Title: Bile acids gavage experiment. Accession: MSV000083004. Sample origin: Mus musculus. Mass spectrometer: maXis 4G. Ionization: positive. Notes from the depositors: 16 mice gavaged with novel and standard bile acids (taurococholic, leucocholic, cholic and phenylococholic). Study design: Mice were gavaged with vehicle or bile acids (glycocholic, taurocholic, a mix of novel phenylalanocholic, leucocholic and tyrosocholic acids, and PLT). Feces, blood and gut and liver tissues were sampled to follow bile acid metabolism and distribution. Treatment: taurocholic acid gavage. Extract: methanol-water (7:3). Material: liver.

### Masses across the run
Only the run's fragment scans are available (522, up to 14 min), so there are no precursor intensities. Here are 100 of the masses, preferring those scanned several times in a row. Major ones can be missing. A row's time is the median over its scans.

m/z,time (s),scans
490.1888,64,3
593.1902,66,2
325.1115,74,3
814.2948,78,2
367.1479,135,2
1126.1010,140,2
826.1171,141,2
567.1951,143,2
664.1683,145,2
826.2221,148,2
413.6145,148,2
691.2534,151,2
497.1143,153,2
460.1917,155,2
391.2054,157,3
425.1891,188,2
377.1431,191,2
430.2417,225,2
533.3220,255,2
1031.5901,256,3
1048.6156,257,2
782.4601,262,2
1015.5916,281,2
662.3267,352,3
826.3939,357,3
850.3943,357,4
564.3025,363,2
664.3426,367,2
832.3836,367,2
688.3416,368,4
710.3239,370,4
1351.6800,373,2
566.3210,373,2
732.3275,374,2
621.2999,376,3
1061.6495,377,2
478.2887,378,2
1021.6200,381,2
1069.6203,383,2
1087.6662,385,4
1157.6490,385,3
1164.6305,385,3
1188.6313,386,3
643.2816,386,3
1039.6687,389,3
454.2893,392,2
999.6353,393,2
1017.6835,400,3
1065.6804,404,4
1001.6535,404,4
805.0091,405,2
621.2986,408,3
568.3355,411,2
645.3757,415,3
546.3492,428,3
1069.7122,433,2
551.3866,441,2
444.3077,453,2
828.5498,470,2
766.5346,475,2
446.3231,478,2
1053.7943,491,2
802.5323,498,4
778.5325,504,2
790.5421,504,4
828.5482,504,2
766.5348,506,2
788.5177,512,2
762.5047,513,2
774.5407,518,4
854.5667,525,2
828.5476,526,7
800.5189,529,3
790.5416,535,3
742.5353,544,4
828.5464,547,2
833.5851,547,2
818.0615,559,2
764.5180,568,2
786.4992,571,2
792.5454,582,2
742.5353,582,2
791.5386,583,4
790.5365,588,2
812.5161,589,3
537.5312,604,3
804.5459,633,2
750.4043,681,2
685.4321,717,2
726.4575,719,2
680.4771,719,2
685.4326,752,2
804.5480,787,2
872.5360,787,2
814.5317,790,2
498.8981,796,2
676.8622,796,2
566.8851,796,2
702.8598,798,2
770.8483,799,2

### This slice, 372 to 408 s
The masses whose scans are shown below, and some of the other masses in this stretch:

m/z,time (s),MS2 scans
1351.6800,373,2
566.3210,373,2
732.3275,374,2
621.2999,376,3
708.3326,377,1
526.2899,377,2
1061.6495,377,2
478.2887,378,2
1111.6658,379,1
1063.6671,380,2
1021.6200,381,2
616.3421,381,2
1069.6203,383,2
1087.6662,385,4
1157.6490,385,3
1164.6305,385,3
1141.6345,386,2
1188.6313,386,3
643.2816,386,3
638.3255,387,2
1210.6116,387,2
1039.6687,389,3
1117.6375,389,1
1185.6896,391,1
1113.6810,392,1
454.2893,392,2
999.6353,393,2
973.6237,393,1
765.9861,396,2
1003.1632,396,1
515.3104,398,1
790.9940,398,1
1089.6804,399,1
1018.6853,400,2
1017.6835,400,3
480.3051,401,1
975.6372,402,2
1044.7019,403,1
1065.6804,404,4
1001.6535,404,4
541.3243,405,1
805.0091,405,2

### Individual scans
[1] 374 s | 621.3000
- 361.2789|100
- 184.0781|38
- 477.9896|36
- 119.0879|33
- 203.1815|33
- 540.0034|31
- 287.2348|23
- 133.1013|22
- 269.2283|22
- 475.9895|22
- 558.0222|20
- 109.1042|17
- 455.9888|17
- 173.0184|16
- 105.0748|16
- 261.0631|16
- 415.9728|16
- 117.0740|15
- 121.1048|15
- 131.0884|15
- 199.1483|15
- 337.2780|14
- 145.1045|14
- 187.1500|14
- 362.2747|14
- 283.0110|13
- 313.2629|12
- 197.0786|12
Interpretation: Best ion formula, uncertain: C29H50O12P+. A better scan would help confirm this. Much of the strong signal is not assigned to this ion.

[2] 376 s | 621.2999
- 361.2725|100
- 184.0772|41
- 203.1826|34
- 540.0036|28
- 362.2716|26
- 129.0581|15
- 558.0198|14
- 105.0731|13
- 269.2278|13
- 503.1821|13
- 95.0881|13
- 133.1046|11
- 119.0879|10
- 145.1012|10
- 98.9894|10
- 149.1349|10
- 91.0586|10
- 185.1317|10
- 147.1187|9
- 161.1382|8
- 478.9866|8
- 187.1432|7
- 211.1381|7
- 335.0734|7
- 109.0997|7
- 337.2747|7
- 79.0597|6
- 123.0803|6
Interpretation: Low-mass fragments fit 145.1012 C11H13+.

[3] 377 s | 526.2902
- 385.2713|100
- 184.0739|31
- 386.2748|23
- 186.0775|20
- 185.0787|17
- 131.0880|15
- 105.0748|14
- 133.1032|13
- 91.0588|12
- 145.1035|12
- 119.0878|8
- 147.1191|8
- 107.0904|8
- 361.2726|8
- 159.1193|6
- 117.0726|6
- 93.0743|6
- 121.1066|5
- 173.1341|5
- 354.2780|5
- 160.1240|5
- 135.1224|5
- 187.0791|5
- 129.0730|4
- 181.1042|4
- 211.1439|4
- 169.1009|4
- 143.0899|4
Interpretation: Peaks explained: 186.0775 C8H12NO4+, 184.0739 C5H15NO4P+. Ion formula C27H45NO7P+; adduct and structure open.

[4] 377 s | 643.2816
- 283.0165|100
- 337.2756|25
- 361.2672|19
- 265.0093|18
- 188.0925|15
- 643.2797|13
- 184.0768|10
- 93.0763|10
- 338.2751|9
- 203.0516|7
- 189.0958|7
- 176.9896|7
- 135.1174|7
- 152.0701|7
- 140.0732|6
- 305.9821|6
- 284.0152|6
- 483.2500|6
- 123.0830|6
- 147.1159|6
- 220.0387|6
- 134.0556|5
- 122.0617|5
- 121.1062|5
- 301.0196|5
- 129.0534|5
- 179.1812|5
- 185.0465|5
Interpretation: Fragments: 337.2756 C21H37O3+, 265.0093 C6H11NaO8P+. Tentatively the lipid LPI 20:4 (C29H49O12P, [M+Na]+).

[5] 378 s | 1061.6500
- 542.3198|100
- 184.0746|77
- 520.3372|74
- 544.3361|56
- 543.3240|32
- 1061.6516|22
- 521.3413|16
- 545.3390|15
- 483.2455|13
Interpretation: Best ion formula, uncertain: C52H100N2NaO14P2+. Much of the strong signal is not assigned to this ion.

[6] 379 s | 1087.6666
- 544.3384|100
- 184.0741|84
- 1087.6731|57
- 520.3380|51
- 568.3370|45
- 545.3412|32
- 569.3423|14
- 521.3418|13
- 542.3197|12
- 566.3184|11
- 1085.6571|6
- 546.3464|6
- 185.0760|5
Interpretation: Ion formula C56H101N2O14P2+; adduct and structure open. A better scan would help confirm this. Much of the strong signal is not assigned to this ion.

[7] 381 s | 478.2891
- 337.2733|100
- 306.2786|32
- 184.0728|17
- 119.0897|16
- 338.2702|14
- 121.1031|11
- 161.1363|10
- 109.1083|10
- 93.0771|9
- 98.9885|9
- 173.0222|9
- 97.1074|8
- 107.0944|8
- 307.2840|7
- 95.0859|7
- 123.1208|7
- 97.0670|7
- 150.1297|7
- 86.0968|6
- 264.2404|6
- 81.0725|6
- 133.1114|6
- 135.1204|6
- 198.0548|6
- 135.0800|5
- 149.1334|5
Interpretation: Assigned product ions: 337.2733 C21H37O3+, 306.2786 C20H36NO+, 184.0728 C5H15NO4P+. Ion formula C23H45NO7P+; adduct and structure open. Likely class: Glycerophospholipids.

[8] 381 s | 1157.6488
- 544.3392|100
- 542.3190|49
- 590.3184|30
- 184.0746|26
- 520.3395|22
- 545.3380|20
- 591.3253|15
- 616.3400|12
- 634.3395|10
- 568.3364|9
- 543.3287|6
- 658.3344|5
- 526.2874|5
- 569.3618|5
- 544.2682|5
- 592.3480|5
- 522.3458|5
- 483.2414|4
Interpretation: Best ion formula, uncertain: C60H100N2NaO14P2+. Another ion of the same compound would help confirm this. Much of the strong signal is not assigned to this ion.

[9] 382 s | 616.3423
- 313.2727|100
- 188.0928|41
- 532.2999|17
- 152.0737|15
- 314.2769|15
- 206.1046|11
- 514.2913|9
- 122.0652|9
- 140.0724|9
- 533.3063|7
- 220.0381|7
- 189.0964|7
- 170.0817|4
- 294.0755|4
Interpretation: Assigned product ions: 220.0381 C7H11NO5P+, 188.0928 C8H14NO4+, 170.0817 C8H12NO3+. C27H55NO12P+; most likely C27H54NO12P as [M+H]+. No structure assigned.

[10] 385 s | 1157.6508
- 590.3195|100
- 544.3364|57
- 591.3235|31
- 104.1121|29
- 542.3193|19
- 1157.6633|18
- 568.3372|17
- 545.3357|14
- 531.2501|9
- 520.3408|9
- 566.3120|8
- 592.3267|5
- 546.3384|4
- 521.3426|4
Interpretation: Best ion formula, uncertain: C60H100N2NaO14P2+. Another ion of the same compound would help confirm this. Much of the strong signal is not assigned to this ion.

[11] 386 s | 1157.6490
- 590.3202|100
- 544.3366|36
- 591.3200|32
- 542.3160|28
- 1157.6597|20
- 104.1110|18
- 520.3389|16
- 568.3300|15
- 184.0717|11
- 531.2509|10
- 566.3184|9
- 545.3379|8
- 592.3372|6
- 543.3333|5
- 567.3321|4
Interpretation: Best ion formula, uncertain: C60H100N2NaO14P2+. Another ion of the same compound would help confirm this. Much of the strong signal is not assigned to this ion.

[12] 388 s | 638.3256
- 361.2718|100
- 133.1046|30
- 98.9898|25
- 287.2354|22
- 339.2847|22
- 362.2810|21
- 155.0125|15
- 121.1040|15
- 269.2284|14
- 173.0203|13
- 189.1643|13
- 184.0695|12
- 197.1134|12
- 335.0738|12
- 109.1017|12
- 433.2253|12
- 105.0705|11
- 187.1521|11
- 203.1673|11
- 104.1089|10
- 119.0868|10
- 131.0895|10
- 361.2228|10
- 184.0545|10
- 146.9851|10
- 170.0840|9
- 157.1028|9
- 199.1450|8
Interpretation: Elutes with scan 4, and together they fit one molecule, C29H49O12P, as [M+Na]+ there and [M+NH4]+ here. The ion is then C29H53NO12P+.

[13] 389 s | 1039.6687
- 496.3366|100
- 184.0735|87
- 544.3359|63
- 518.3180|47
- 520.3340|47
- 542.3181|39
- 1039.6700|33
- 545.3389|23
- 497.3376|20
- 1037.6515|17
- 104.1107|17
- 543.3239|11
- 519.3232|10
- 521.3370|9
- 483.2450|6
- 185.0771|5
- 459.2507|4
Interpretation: Ion formula C52H101N2O14P2+; adduct and structure open. Another ion of the same compound would help confirm this.

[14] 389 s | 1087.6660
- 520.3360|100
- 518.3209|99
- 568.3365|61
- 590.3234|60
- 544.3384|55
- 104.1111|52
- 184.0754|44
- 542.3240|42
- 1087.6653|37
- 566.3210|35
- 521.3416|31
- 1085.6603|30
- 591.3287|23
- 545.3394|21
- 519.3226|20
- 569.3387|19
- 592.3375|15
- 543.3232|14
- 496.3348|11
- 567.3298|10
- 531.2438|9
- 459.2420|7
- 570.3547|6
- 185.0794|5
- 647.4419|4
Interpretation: Ion formula C56H101N2O14P2+; adduct and structure open. A better scan would help confirm this. Much of the strong signal is not assigned to this ion.

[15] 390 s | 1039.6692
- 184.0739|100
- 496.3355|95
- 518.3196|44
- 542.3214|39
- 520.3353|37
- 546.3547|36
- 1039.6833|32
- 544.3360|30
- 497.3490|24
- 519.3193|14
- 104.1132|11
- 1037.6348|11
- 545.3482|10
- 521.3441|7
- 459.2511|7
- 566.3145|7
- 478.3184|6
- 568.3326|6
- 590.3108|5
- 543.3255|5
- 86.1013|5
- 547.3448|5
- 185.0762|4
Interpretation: Probably LPC 18:2, C26H50NO7P, as [2M+H]+. Another ion of the same compound would help confirm this.

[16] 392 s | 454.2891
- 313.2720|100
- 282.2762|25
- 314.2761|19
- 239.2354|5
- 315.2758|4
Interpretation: Lipid: LPE 16:0 (C21H44NO7P, [M+H]+). Branching and the place of the chain on the backbone are not determined.

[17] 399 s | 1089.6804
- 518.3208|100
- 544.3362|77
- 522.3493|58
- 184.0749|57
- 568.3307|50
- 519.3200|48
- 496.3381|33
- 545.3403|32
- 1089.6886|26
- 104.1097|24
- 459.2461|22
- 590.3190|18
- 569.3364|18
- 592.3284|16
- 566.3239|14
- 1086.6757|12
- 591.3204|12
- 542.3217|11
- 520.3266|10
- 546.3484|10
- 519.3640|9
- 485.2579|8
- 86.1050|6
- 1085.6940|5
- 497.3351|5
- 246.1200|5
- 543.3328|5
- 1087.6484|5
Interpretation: Best ion formula, uncertain: C54H104N2NaO14P2+. Another ion of the same compound would help confirm this. Much of the strong signal is not assigned to this ion.

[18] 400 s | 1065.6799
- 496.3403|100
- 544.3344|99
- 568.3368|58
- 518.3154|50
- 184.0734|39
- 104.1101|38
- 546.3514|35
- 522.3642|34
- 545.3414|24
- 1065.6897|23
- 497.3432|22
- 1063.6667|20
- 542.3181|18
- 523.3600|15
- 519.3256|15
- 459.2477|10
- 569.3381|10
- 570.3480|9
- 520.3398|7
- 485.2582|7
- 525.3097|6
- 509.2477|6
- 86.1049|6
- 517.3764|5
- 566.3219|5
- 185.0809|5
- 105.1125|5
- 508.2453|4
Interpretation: Ion formula C52H104N2NaO14P2+; adduct and structure open. A better scan would help confirm this. Much of the strong signal is not assigned to this ion.

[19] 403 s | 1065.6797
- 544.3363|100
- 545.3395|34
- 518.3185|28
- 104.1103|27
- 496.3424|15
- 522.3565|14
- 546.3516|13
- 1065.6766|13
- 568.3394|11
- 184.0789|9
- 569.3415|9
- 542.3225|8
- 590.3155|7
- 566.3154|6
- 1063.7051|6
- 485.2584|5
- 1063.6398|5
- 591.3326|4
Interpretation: Ion formula C52H104N2NaO14P2+; adduct and structure open. Much of the strong signal is not assigned to this ion.

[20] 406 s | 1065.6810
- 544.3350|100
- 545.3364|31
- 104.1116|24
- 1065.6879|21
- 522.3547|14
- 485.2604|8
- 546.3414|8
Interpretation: Ion formula C52H104N2NaO14P2+; adduct and structure open. Much of the strong signal is not assigned to this ion.

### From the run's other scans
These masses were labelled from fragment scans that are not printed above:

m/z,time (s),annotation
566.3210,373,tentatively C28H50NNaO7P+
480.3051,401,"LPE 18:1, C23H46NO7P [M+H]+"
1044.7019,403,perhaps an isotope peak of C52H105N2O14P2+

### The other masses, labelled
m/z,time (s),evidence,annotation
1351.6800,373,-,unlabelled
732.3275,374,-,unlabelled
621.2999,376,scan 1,tentatively C29H50O12P+ (the spectrum may be mixed)
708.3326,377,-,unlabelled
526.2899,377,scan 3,probably C27H45NO7P+
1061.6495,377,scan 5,tentatively C52H100N2NaO14P2+ (the spectrum may be mixed)
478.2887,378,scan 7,C23H45NO7P+
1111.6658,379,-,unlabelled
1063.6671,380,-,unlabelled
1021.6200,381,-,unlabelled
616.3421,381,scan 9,probably C27H54NO12P [M+H]+
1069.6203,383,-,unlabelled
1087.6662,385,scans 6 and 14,probably C56H101N2O14P2+ (the spectrum may be mixed)
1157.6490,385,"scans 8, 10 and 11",tentatively C60H100N2NaO14P2+ (the spectrum may be mixed)
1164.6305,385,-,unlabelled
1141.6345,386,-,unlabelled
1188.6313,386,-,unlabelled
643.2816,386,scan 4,"tentatively LPI 20:4, C29H49O12P [M+Na]+"
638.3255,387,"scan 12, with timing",probably [M+NH4]+ of the molecule that gives 643.2816 (tentatively LPI 20:4)
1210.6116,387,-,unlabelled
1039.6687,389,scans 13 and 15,"likely LPC 18:2, C26H50NO7P [2M+H]+"
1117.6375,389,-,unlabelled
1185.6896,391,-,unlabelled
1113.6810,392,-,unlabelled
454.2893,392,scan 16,"LPE 16:0, C21H44NO7P [M+H]+"
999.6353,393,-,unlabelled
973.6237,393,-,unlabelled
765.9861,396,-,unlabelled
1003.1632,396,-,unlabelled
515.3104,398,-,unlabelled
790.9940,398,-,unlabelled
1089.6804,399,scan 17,tentatively C54H104N2NaO14P2+ (the spectrum may be mixed)
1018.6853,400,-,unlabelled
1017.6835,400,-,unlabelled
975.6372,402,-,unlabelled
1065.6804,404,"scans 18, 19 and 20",probably C52H104N2NaO14P2+ (the spectrum may be mixed)
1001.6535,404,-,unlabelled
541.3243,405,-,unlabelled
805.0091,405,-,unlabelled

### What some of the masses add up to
- At 386 s, 2 masses probably come from one molecule, tentatively LPI 20:4 (C29H49O12P): 643.2816 [M+Na]+ and 638.3255 [M+NH4]+.